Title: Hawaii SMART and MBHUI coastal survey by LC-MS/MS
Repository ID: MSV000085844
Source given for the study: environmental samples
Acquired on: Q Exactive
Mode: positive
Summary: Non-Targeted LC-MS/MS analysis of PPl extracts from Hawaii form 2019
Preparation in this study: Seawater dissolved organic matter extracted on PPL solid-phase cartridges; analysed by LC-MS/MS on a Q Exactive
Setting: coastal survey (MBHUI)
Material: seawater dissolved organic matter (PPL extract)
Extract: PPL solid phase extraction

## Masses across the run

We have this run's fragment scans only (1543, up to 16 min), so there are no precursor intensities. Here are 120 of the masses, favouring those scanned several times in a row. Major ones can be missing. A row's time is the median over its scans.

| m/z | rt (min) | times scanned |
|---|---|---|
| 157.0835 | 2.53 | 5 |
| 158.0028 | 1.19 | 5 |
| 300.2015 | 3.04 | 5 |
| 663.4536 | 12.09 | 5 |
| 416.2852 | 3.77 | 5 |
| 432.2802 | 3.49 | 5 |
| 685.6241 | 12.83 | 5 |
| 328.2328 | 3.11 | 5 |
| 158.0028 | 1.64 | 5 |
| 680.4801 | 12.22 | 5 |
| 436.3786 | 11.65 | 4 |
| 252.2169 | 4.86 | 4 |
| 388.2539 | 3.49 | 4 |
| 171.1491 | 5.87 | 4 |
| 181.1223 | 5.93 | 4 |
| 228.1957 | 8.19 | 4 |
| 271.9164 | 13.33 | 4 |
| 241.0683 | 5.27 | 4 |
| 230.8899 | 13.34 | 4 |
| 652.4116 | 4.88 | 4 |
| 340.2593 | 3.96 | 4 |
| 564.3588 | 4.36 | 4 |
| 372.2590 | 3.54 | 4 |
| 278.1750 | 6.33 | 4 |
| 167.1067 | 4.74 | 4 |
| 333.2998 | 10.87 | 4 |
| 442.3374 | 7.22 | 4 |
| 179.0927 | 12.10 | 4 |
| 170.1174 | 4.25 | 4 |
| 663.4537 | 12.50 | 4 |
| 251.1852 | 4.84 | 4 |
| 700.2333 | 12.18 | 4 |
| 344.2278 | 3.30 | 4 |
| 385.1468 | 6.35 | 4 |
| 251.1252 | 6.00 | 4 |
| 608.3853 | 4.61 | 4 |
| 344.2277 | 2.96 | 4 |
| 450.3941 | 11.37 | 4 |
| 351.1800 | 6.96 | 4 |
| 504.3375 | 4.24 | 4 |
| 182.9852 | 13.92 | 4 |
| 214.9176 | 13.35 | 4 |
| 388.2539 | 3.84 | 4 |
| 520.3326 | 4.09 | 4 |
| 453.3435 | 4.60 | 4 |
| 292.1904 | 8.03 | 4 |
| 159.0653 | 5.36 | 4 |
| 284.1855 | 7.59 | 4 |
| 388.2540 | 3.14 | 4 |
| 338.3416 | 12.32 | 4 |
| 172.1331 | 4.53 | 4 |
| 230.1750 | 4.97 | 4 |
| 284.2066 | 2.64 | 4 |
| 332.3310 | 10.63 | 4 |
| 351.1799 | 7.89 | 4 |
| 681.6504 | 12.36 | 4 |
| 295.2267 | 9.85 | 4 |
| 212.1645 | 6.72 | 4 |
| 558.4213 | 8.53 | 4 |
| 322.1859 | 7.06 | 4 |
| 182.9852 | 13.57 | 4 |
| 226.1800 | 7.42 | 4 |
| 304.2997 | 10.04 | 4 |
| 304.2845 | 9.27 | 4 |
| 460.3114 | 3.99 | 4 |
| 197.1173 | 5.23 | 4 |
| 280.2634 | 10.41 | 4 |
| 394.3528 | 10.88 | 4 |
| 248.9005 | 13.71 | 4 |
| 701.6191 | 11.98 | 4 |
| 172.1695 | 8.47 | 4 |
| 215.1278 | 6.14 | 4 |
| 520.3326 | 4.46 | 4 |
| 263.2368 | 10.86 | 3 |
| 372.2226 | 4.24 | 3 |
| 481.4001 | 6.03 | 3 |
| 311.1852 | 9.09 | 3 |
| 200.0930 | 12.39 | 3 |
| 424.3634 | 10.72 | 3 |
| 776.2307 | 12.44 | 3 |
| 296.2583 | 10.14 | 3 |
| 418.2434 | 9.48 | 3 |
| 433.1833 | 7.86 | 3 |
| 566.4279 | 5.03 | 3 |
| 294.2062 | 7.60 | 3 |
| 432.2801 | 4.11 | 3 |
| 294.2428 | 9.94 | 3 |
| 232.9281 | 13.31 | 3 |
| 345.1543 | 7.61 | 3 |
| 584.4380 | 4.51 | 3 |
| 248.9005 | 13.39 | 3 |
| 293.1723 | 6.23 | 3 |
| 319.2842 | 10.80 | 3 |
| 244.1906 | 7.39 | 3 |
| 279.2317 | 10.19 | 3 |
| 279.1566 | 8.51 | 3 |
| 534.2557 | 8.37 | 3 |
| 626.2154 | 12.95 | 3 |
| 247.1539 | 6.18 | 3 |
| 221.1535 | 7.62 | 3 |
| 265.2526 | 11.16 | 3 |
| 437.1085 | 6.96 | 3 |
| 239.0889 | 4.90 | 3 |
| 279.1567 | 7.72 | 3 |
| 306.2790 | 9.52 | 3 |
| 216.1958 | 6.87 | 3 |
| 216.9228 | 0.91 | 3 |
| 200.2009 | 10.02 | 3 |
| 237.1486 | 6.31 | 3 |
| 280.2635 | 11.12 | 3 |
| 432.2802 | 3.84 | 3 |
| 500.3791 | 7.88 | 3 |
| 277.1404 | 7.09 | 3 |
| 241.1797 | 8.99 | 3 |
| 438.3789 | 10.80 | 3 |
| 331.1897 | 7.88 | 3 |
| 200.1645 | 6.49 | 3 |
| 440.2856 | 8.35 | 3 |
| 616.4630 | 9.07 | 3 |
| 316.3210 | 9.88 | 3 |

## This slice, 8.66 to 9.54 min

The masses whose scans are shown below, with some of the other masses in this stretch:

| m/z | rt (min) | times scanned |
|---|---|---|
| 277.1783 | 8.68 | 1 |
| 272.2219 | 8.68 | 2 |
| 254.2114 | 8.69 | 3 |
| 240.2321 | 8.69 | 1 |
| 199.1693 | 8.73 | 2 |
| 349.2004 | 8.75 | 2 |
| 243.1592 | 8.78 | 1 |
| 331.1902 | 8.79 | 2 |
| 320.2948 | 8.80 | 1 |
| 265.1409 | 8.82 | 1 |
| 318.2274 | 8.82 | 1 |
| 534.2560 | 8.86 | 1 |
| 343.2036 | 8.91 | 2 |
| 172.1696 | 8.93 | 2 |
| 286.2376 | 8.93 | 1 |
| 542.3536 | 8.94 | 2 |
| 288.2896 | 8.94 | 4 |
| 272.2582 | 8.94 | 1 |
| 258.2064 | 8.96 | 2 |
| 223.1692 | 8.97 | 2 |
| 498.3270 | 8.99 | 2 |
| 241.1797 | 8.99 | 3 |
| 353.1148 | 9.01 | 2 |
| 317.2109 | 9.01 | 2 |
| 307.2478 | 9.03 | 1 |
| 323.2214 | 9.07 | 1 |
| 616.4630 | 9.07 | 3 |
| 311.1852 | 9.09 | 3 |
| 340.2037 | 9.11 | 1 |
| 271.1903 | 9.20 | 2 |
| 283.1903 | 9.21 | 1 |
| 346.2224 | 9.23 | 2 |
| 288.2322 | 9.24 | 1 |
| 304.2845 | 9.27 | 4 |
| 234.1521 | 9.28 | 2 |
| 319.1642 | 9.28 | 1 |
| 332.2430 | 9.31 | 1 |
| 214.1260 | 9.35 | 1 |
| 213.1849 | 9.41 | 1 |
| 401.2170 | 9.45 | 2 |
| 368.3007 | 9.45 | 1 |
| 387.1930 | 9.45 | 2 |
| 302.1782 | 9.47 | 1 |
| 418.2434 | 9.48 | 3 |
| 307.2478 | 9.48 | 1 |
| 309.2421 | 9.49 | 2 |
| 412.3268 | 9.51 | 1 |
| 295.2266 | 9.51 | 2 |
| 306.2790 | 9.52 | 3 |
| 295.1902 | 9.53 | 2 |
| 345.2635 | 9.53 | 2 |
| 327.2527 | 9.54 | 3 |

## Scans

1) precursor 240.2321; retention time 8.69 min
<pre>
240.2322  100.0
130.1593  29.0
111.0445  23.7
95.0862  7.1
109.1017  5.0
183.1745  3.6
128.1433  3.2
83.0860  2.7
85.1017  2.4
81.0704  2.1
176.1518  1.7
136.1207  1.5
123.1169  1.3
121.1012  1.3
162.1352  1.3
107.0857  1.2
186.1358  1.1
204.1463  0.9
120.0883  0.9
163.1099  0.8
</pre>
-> Composition C15H30NO+; not identified further. May be an in-source fragment.
Peak formulas, by exact mass: 240.2322: precursor; 183.1745: C12H23O+ loss of C3H7N; 130.1593: C8H20N+; 128.1433: C8H18N+; 123.1169: C9H15+; 109.1017: C8H13+; 107.0857: C8H11+; 95.0862: C7H11+; 85.1017: C6H13+; 83.0860: C6H11+; 81.0704: C6H9+

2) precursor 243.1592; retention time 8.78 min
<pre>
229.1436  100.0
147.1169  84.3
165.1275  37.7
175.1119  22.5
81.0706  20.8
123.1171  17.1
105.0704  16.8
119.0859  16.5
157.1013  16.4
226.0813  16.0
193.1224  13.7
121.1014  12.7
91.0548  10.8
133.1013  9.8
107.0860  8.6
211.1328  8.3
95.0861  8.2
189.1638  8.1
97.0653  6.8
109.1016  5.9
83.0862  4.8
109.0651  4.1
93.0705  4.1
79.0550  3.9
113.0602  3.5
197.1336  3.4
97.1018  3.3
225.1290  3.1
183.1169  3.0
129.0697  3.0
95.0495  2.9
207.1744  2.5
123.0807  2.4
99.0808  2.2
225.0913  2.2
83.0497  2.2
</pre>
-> Tentatively the lipid FA 12:2;O2 methyl ester (C13H22O4, [M+H]+).
Peak formulas, by exact mass: 229.1436: C12H21O4+ loss of CH2; 211.1328: C12H19O3+ loss of CH4O; 193.1224: C12H17O2+; 175.1119: C12H15O+; 165.1275: C11H17O+ loss of C2H6O3; 157.1013: C12H13+; 147.1169: C11H15+; 133.1013: C10H13+; 123.1171: C9H15+; 119.0859: C9H11+; 109.1016: C8H13+; 109.0651: C7H9O+; 107.0860: C8H11+; 105.0704: C8H9+; 97.0653: C6H9O+; 95.0861: C7H11+; 93.0705: C7H9+; 91.0548: C7H7+; 83.0862: C6H11+; 81.0706: C6H9+

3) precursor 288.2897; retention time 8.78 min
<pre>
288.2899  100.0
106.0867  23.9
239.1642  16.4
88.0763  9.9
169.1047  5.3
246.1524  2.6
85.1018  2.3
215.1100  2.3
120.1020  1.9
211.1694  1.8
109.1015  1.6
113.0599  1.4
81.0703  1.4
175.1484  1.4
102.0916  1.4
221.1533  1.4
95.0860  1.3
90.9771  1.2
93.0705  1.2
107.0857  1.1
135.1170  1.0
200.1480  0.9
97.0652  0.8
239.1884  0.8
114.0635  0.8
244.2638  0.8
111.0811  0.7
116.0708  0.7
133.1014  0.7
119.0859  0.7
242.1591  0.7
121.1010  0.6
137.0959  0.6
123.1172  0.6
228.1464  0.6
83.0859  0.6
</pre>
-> Composition C17H38NO2+; not identified further.
Peak formulas, by exact mass: 288.2899: precursor; 135.1170: C10H15+; 109.1015: C8H13+; 107.0857: C8H11+; 95.0860: C7H11+; 93.0705: C7H9+; 85.1018: C6H13+; 81.0703: C6H9+

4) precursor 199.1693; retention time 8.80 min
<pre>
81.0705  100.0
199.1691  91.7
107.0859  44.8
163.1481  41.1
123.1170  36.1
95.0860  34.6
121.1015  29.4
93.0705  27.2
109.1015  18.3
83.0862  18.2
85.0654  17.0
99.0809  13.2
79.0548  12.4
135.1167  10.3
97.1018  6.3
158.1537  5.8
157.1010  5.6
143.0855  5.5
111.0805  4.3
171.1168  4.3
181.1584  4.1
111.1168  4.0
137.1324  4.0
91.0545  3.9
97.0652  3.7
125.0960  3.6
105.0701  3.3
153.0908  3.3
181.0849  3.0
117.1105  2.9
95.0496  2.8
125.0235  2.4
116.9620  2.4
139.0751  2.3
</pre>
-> Composition C12H23O2+; not identified further.
Peak formulas, by exact mass: 199.1691: precursor; 181.1584: C12H21O+ loss of H2O; 163.1481: C12H19+ loss of 2 H2O; 137.1324: C10H17+ loss of C2H6O2; 135.1167: C10H15+; 123.1170: C9H15+ loss of C3H8O2; 111.1168: C8H15+ loss of C4H8O2; 111.0805: C7H11O+ loss of C5H12O; 109.1015: C8H13+ loss of C4H10O2; 107.0859: C8H11+; 99.0809: C6H11O+; 97.1018: C7H13+; 95.0860: C7H11+; 93.0705: C7H9+; 85.0654: C5H9O+; 83.0862: C6H11+; 81.0705: C6H9+; 79.0548: C6H7+

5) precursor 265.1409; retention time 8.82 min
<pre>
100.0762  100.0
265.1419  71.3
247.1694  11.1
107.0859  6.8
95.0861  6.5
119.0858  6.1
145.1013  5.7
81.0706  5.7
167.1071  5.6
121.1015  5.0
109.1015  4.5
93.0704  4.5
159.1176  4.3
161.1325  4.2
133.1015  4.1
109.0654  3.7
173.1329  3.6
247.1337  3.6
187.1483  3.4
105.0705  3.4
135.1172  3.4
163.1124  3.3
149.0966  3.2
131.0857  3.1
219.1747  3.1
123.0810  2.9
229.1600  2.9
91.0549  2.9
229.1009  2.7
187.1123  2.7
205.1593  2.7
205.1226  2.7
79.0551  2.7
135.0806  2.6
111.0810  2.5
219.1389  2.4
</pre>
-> Comes out with scan 2, and the two masses fit one molecule, C13H22O4, as [M+H]+ there and [M+Na]+ here. That would make the ion C13H22NaO4+.

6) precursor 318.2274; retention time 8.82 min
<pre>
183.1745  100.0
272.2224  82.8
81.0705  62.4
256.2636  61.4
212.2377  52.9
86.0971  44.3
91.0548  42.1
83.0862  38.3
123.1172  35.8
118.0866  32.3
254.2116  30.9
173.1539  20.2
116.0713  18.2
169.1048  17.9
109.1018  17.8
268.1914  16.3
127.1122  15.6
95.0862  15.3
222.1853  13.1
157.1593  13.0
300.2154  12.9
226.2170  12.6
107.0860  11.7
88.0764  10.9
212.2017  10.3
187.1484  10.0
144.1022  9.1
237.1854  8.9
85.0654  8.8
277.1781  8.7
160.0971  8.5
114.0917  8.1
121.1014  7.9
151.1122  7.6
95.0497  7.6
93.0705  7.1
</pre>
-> Ion C16H32NO5+, likely [M+H]+ of C16H31NO5; structure open.
Peak formulas, by exact mass: 272.2224: C15H30NO3+ loss of CH2O2; 268.1914: C15H26NO3+; 254.2116: C15H28NO2+ loss of CH2O2 + H2O; 237.1854: C15H25O2+; 226.2170: C14H28NO+ loss of C2H4O4; 222.1853: C14H24NO+; 212.2377: C14H30N+; 212.2017: C13H26NO+; 187.1484: C14H19+; 183.1745: C12H23O+; 173.1539: C10H21O2+; 160.0971: C7H14NO3+; 157.1593: C10H21O+; 151.1122: C10H15O+; 144.1022: C7H14NO2+; 127.1122: C8H15O+; 123.1172: C9H15+; 118.0866: C5H12NO2+; 116.0713: C5H10NO2+; 114.0917: C6H12NO+; 109.1018: C8H13+; 107.0860: C8H11+; 95.0862: C7H11+; 95.0497: C6H7O+; 93.0705: C7H9+; 91.0548: C7H7+; 88.0764: C4H10NO+; 86.0971: C5H12N+; 85.0654: C5H9O+; 83.0862: C6H11+; 81.0705: C6H9+

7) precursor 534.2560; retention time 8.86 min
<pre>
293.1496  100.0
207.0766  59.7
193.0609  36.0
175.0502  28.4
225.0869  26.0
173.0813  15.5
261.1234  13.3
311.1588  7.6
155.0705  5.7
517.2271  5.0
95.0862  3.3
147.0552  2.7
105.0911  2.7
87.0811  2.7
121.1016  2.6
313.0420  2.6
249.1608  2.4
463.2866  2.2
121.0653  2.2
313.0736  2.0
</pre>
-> Ion C25H36N5O8+, likely [M+NH4]+ of C25H32N4O8; structure open.
Peak formulas, by exact mass: 293.1496: C13H19N5O3+•; 207.0766: C10H11N2O3+; 193.0609: C9H9N2O3+; 175.0502: C9H7N2O2+; 173.0813: C8H13O4+; 155.0705: C8H11O3+
Candidates for C25H32N4O8 [M+NH4]+, with the chance of each: COC(=O)Nc1cc(NC(=O)OCC(C)(C)COC(=O)Nc2ccc(C)c(NC(=O)OC)c2)ccc1C (in silico) (0.12); COC(=O)Nc1ccc(C)c(NC(=O)OCC(C)(C)COC(=O)Nc2cc(NC(=O)OC)ccc2C)c1 (in silico) (0.06); other (0.82)

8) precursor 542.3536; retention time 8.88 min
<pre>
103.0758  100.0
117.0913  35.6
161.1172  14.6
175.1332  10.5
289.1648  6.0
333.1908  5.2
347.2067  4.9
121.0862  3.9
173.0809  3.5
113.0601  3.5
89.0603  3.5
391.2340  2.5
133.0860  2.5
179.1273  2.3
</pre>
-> Ion C25H52NO11+, likely [M+NH4]+ of C25H48O11; structure open.
Peak formulas, by exact mass: 289.1648: C14H25O6+; 175.1332: C9H19O3+; 161.1172: C8H17O3+; 117.0913: C6H13O2+; 103.0758: C5H11O2+

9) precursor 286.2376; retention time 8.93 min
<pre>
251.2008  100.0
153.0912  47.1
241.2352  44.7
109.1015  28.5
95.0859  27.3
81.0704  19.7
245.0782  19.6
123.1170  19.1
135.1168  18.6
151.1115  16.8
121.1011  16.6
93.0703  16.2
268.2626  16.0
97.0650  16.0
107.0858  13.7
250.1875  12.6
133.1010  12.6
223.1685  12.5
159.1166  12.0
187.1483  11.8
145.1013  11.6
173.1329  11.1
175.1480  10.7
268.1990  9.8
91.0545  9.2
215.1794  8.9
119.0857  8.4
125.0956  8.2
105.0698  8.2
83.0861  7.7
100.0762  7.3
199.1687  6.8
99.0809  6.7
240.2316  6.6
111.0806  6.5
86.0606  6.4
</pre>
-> Composition C16H32NO3+; not identified further.
Peak formulas, by exact mass: 251.2008: C16H27O2+ loss of H2O + NH3; 215.1794: C16H23+; 187.1483: C14H19+; 175.1480: C13H19+; 173.1329: C13H17+; 153.0912: C9H13O2+; 151.1115: C10H15O+; 145.1013: C11H13+; 135.1168: C10H15+; 133.1010: C10H13+; 125.0956: C8H13O+; 123.1170: C9H15+; 119.0857: C9H11+; 111.0806: C7H11O+; 109.1015: C8H13+; 107.0858: C8H11+; 105.0698: C8H9+; 99.0809: C6H11O+; 97.0650: C6H9O+; 95.0859: C7H11+; 93.0703: C7H9+; 91.0545: C7H7+; 83.0861: C6H11+; 81.0704: C6H9+

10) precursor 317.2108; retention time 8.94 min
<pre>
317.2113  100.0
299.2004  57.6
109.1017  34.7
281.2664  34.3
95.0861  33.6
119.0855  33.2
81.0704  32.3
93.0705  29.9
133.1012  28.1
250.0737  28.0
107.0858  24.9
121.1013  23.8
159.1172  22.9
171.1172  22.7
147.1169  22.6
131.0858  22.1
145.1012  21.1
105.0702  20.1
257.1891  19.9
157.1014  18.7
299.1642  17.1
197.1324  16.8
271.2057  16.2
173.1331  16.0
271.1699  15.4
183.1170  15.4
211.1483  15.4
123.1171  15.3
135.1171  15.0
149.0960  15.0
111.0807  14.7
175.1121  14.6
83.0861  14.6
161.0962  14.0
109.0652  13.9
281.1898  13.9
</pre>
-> Composition C20H29O3+; not identified further.
Peak formulas, by exact mass: 317.2113: precursor; 271.2057: C19H27O+ loss of CH2O2; 271.1699: C18H23O2+ loss of C2H6O; 211.1483: C16H19+; 197.1324: C15H17+; 183.1170: C14H15+; 175.1121: C12H15O+; 173.1331: C13H17+; 171.1172: C13H15+; 161.0962: C11H13O+; 159.1172: C12H15+; 157.1014: C12H13+; 149.0960: C10H13O+; 147.1169: C11H15+; 145.1012: C11H13+; 135.1171: C10H15+; 133.1012: C10H13+; 131.0858: C10H11+; 123.1171: C9H15+; 119.0855: C9H11+; 111.0807: C7H11O+; 109.1017: C8H13+; 109.0652: C7H9O+; 107.0858: C8H11+; 105.0702: C8H9+; 95.0861: C7H11+; 93.0705: C7H9+; 83.0861: C6H11+; 81.0704: C6H9+

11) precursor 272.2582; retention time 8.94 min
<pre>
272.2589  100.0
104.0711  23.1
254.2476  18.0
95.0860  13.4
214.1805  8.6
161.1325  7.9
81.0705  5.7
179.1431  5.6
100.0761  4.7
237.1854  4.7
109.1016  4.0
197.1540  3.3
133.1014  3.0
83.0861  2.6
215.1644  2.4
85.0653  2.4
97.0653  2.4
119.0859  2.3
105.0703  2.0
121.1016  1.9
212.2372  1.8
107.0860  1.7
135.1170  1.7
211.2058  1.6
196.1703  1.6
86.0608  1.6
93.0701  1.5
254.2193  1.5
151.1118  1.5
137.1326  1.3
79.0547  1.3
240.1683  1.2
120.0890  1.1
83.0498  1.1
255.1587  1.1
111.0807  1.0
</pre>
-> Ion C16H34NO2+, likely [M+H]+ of C16H33NO2; structure open.
Peak formulas, by exact mass: 272.2589: precursor; 214.1805: C12H24NO2+ loss of C4H10; 212.2372: C14H30N+ loss of C2H4O2; 211.2058: C14H27O+ loss of C2H7NO; 137.1326: C10H17+; 135.1170: C10H15+; 133.1014: C10H13+; 119.0859: C9H11+; 111.0807: C7H11O+; 109.1016: C8H13+; 107.0860: C8H11+; 105.0703: C8H9+; 104.0711: C4H10NO2+; 100.0761: C5H10NO+; 97.0653: C6H9O+; 95.0860: C7H11+; 93.0701: C7H9+; 86.0608: C4H8NO+; 85.0653: C5H9O+; 83.0861: C6H11+; 83.0498: C5H7O+; 81.0705: C6H9+; 79.0547: C6H7+

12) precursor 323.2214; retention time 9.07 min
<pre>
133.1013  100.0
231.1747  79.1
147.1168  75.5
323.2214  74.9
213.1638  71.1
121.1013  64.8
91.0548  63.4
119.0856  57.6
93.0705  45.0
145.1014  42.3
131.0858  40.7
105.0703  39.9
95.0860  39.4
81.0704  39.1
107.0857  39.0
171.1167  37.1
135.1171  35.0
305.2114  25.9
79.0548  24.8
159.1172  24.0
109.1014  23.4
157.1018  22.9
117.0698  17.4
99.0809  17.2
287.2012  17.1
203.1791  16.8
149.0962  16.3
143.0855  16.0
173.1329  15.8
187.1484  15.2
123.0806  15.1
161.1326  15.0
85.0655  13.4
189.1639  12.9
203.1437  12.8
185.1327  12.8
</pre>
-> Composition C19H31O4+; not identified further.
Peak formulas, by exact mass: 323.2214: precursor; 305.2114: C19H29O3+ loss of H2O; 287.2012: C19H27O2+ loss of 2 H2O; 231.1747: C16H23O+ loss of C3H8O3; 213.1638: C16H21+; 203.1437: C14H19O+; 189.1639: C14H21+; 187.1484: C14H19+; 173.1329: C13H17+; 171.1167: C13H15+; 161.1326: C12H17+; 159.1172: C12H15+; 157.1018: C12H13+; 149.0962: C10H13O+; 147.1168: C11H15+; 145.1014: C11H13+; 143.0855: C11H11+; 135.1171: C10H15+; 133.1013: C10H13+; 131.0858: C10H11+; 123.0806: C8H11O+; 119.0856: C9H11+; 117.0698: C9H9+; 109.1014: C8H13+; 107.0857: C8H11+; 105.0703: C8H9+; 99.0809: C6H11O+; 95.0860: C7H11+; 93.0705: C7H9+; 91.0548: C7H7+; 85.0655: C5H9O+; 81.0704: C6H9+; 79.0548: C6H7+

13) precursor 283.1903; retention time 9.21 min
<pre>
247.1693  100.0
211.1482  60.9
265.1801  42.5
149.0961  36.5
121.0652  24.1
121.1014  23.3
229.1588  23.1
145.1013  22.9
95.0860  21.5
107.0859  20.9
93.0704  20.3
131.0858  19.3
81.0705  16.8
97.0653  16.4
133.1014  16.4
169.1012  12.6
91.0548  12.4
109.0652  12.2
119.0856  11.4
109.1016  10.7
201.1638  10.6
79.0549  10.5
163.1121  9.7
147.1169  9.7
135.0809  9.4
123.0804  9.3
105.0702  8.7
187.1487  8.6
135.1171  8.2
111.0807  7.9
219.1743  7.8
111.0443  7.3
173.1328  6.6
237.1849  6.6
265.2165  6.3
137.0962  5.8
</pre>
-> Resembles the [M+H-H2O]+ spectrum of FA 18:2;O3 (m/z 311.2217); the precursor differs by -C2H4. That gives C16H27O4+. The formula is firmer than the structure.
Peak formulas, by exact mass: 265.1801: C16H25O3+ loss of H2O; 247.1693: C16H23O2+ loss of 2 H2O; 229.1588: C16H21O+ loss of 3 H2O; 211.1482: C16H19+; 201.1638: C15H21+; 173.1328: C13H17+; 163.1121: C11H15O+; 149.0961: C10H13O+; 147.1169: C11H15+; 145.1013: C11H13+; 137.0962: C9H13O+; 135.1171: C10H15+; 135.0809: C9H11O+; 133.1014: C10H13+; 131.0858: C10H11+; 123.0804: C8H11O+; 121.0652: C8H9O+; 119.0856: C9H11+; 111.0807: C7H11O+; 109.1016: C8H13+; 109.0652: C7H9O+; 107.0859: C8H11+; 105.0702: C8H9+; 97.0653: C6H9O+; 95.0860: C7H11+; 93.0704: C7H9+; 91.0548: C7H7+; 81.0705: C6H9+; 79.0549: C6H7+

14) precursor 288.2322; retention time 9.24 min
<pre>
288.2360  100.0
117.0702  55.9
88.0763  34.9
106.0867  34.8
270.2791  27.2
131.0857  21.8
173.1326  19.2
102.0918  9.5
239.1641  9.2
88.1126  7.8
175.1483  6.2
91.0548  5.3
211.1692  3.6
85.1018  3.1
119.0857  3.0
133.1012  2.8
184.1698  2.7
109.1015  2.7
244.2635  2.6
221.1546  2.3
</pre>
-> Composition C19H30NO+; not identified further.
Peak formulas, by exact mass: 288.2360: precursor; 184.1698: C11H22NO+; 175.1483: C13H19+; 173.1326: C13H17+; 133.1012: C10H13+; 131.0857: C10H11+; 119.0857: C9H11+; 117.0702: C9H9+; 109.1015: C8H13+; 102.0918: C5H12NO+; 91.0548: C7H7+; 88.1126: C5H14N+; 88.0763: C4H10NO+; 85.1018: C6H13+

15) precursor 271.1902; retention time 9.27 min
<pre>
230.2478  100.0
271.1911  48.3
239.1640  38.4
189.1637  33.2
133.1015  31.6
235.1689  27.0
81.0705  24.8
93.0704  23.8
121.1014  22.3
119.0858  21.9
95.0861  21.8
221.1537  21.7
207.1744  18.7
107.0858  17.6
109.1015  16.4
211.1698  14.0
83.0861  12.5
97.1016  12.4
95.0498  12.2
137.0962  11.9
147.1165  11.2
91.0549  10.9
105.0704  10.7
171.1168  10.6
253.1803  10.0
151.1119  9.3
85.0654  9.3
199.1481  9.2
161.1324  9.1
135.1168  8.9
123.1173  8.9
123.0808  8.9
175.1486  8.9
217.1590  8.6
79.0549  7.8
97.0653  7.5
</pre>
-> Ion C15H27O4+, likely [M+H]+ of C15H26O4; structure open.
Peak formulas, by exact mass: 271.1911: precursor; 253.1803: C15H25O3+ loss of H2O; 221.1537: C14H21O2+; 217.1590: C15H21O+ loss of 3 H2O; 211.1698: C13H23O2+ loss of C2H4O2; 207.1744: C14H23O+ loss of CH2O2 + H2O; 199.1481: C15H19+; 189.1637: C14H21+; 175.1486: C13H19+; 171.1168: C13H15+; 161.1324: C12H17+; 151.1119: C10H15O+; 147.1165: C11H15+; 137.0962: C9H13O+; 135.1168: C10H15+; 133.1015: C10H13+; 123.1173: C9H15+; 123.0808: C8H11O+; 119.0858: C9H11+; 109.1015: C8H13+; 107.0858: C8H11+; 105.0704: C8H9+; 97.1016: C7H13+; 97.0653: C6H9O+; 95.0861: C7H11+; 95.0498: C6H7O+; 93.0704: C7H9+; 91.0549: C7H7+; 85.0654: C5H9O+; 83.0861: C6H11+; 81.0705: C6H9+; 79.0549: C6H7+

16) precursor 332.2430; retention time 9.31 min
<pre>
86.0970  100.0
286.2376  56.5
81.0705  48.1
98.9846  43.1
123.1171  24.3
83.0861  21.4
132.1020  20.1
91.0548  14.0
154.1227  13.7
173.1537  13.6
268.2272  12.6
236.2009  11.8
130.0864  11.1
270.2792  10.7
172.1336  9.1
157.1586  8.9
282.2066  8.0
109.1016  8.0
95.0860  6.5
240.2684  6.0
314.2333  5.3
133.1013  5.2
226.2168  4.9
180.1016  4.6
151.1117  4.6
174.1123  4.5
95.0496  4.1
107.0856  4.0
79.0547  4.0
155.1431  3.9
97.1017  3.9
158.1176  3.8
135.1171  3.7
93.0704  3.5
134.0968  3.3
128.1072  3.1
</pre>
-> Ion C17H34NO5+, likely [M+H]+ of C17H33NO5; structure open. Likely class: Carboxylic acids and derivatives.
Peak formulas, by exact mass: 314.2333: C17H32NO4+ loss of H2O; 282.2066: C16H28NO3+; 268.2272: C16H30NO2+ loss of CH2O2 + H2O; 236.2009: C15H26NO+; 226.2168: C14H28NO+; 180.1016: C10H14NO2+; 174.1123: C8H16NO3+; 173.1537: C10H21O2+; 172.1336: C9H18NO2+; 157.1586: C10H21O+; 154.1227: C9H16NO+; 151.1117: C10H15O+; 133.1013: C10H13+; 132.1020: C6H14NO2+; 130.0864: C6H12NO2+; 123.1171: C9H15+; 109.1016: C8H13+; 107.0856: C8H11+; 95.0860: C7H11+; 95.0496: C6H7O+; 91.0548: C7H7+; 86.0970: C5H12N+; 83.0861: C6H11+; 81.0705: C6H9+; 79.0547: C6H7+

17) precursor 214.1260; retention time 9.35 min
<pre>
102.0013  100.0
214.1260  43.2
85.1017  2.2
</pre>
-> [M+H]+ of C11H19NOS: Octhilinone, CCCCCCCCn1sccc1=O.
Peak formulas, by exact mass: 214.1260: precursor; 102.0013: C3H4NOS+
Candidates for C11H19NOS [M+H]+, with the chance of each: Octhilinone, CCCCCCCCn1sccc1=O (0.93); other (0.07)

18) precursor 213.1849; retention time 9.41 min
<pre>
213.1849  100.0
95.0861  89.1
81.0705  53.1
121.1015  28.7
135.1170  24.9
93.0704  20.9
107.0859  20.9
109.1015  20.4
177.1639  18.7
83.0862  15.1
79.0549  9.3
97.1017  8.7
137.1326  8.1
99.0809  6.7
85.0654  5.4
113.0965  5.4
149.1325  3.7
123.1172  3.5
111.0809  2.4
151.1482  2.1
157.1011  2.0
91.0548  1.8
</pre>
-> Ion C13H25O2+, likely [M+H]+ of C13H24O2; structure open.
Peak formulas, by exact mass: 213.1849: precursor; 177.1639: C13H21+ loss of 2 H2O; 149.1325: C11H17+; 137.1326: C10H17+ loss of C3H8O2; 135.1170: C10H15+; 113.0965: C7H13O+; 109.1015: C8H13+; 107.0859: C8H11+; 99.0809: C6H11O+; 97.1017: C7H13+; 95.0861: C7H11+; 93.0704: C7H9+; 85.0654: C5H9O+; 83.0862: C6H11+; 81.0705: C6H9+; 79.0549: C6H7+

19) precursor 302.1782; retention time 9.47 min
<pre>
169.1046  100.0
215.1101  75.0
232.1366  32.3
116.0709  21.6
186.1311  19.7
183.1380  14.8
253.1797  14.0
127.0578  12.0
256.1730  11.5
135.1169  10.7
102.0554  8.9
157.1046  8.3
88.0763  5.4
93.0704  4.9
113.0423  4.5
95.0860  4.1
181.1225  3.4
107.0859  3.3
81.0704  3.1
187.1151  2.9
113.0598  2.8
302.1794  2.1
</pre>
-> Ion C15H28NO3S+, likely [M+H]+ of C15H27NO3S; structure open. Likely class: Carboxylic acids and derivatives.
Peak formulas, by exact mass: 302.1794: precursor; 256.1730: C14H26NOS+ loss of CH2O2; 232.1366: C11H22NO2S+ loss of C4H6O; 215.1101: C11H19O2S+ loss of C4H9NO; 186.1311: C10H20NS+; 183.1380: C11H19O2+; 169.1046: C10H17S+; 157.1046: C9H17S+; 135.1169: C10H15+; 127.0578: C7H11S+; 116.0709: C5H10NO2+; 113.0423: C6H9S+; 102.0554: C4H8NO2+; 95.0860: C7H11+; 93.0704: C7H9+; 88.0763: C4H10NO+

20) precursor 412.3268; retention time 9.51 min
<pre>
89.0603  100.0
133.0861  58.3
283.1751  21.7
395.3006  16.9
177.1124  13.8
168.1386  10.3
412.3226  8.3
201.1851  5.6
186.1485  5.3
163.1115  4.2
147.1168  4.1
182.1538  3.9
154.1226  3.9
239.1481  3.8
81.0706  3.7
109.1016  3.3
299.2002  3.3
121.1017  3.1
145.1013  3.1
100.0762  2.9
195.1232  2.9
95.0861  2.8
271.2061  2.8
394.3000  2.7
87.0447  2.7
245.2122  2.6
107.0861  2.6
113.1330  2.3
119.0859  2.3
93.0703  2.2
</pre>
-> Ion C20H46NO7+, likely [M+NH4]+ of C20H42O7; structure open. Likely class: Organooxygen compounds.
Peak formulas, by exact mass: 395.3006: C20H43O7+ loss of NH3; 201.1851: C12H25O2+; 177.1124: C8H17O4+; 168.1386: C10H18NO+; 163.1115: C11H15O+; 147.1168: C11H15+; 133.0861: C6H13O3+; 89.0603: C4H9O2+
Candidates for C20H42O7 [M+NH4]+, with the chance of each: CCCCCCCCOCCOCCOCCOCCOCCOCCO (0.43); CCCCC(CC)COCCOCCOCCOCCOCCOCCO (0.03); other (0.54)

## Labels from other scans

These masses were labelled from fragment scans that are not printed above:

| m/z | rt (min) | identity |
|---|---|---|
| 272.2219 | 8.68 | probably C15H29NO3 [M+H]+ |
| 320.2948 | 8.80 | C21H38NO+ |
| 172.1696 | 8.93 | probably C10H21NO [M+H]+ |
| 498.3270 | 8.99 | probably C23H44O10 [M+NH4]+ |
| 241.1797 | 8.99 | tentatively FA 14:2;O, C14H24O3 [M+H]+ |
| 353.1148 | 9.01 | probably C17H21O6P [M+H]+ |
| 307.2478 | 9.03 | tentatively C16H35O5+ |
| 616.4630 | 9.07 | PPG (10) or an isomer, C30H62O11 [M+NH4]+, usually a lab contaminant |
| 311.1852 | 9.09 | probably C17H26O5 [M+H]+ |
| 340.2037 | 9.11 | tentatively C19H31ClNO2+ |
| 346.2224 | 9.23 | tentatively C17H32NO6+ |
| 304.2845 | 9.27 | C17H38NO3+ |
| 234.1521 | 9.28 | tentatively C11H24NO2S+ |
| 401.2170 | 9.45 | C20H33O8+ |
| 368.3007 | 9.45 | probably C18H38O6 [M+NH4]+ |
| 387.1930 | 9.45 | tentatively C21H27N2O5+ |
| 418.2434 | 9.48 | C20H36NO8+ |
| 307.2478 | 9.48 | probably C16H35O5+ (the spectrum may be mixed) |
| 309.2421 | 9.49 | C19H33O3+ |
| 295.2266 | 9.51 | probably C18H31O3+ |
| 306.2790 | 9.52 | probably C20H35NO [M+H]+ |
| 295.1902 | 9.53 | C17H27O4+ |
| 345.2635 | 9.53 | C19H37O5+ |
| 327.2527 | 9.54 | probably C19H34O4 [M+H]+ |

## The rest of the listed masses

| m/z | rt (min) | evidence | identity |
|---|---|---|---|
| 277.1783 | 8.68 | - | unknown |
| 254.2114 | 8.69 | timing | probably [M+H-H2O]+ of the molecule that gives 272.2219 (C15H29NO3) |
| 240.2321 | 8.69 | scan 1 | C15H30NO+ |
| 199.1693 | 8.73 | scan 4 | C12H23O2+ |
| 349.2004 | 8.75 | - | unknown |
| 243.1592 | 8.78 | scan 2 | tentatively FA 12:2;O2 methyl ester, C13H22O4 [M+H]+ |
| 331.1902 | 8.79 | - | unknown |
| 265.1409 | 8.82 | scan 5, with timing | probably [M+Na]+ of the molecule that gives 243.1592 (tentatively FA 12:2;O2 methyl ester) |
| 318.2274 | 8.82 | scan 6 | probably C16H31NO5 [M+H]+ |
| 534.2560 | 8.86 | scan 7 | probably C25H32N4O8 [M+NH4]+ |
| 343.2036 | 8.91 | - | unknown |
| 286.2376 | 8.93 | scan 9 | C16H32NO3+ |
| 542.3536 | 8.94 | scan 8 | probably C25H48O11 [M+NH4]+ |
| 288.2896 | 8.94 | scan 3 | C17H38NO2+ |
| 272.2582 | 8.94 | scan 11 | probably C16H33NO2 [M+H]+ |
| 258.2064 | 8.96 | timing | probably [M+NH4]+ of the molecule that gives 241.1797 (tentatively FA 14:2;O) |
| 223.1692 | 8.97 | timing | probably [M+H-H2O]+ of the molecule that gives 241.1797 (tentatively FA 14:2;O) |
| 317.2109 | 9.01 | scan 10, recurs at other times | C20H29O3+ (perhaps background, or a peak's tail) |
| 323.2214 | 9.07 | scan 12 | C19H31O4+ |
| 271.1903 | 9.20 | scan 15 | probably C15H26O4 [M+H]+ |
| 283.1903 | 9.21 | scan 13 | C16H27O4+ |
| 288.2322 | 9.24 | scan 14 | C19H30NO+ |
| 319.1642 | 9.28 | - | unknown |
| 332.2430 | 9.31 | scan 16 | probably C17H33NO5 [M+H]+ |
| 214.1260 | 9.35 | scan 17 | Octhilinone, C11H19NOS [M+H]+, usually a lab contaminant |
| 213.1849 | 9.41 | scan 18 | probably C13H24O2 [M+H]+ |
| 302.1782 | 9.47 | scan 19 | probably C15H27NO3S [M+H]+ |
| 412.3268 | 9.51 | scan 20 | probably C20H42O7 [M+NH4]+ |

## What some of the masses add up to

- At 8.68 min, 2 masses probably come from one molecule, C15H29NO3: 272.2219 [M+H]+ and 254.2114 [M+H-H2O]+.
- At 8.78 min, 2 masses probably come from one molecule, tentatively FA 12:2;O2 methyl ester (C13H22O4): 243.1592 [M+H]+ and 265.1409 [M+Na]+.
- At 8.99 min, 3 masses probably come from one molecule, tentatively FA 14:2;O (C14H24O3): 241.1797 [M+H]+, 258.2064 [M+NH4]+ and 223.1692 [M+H-H2O]+.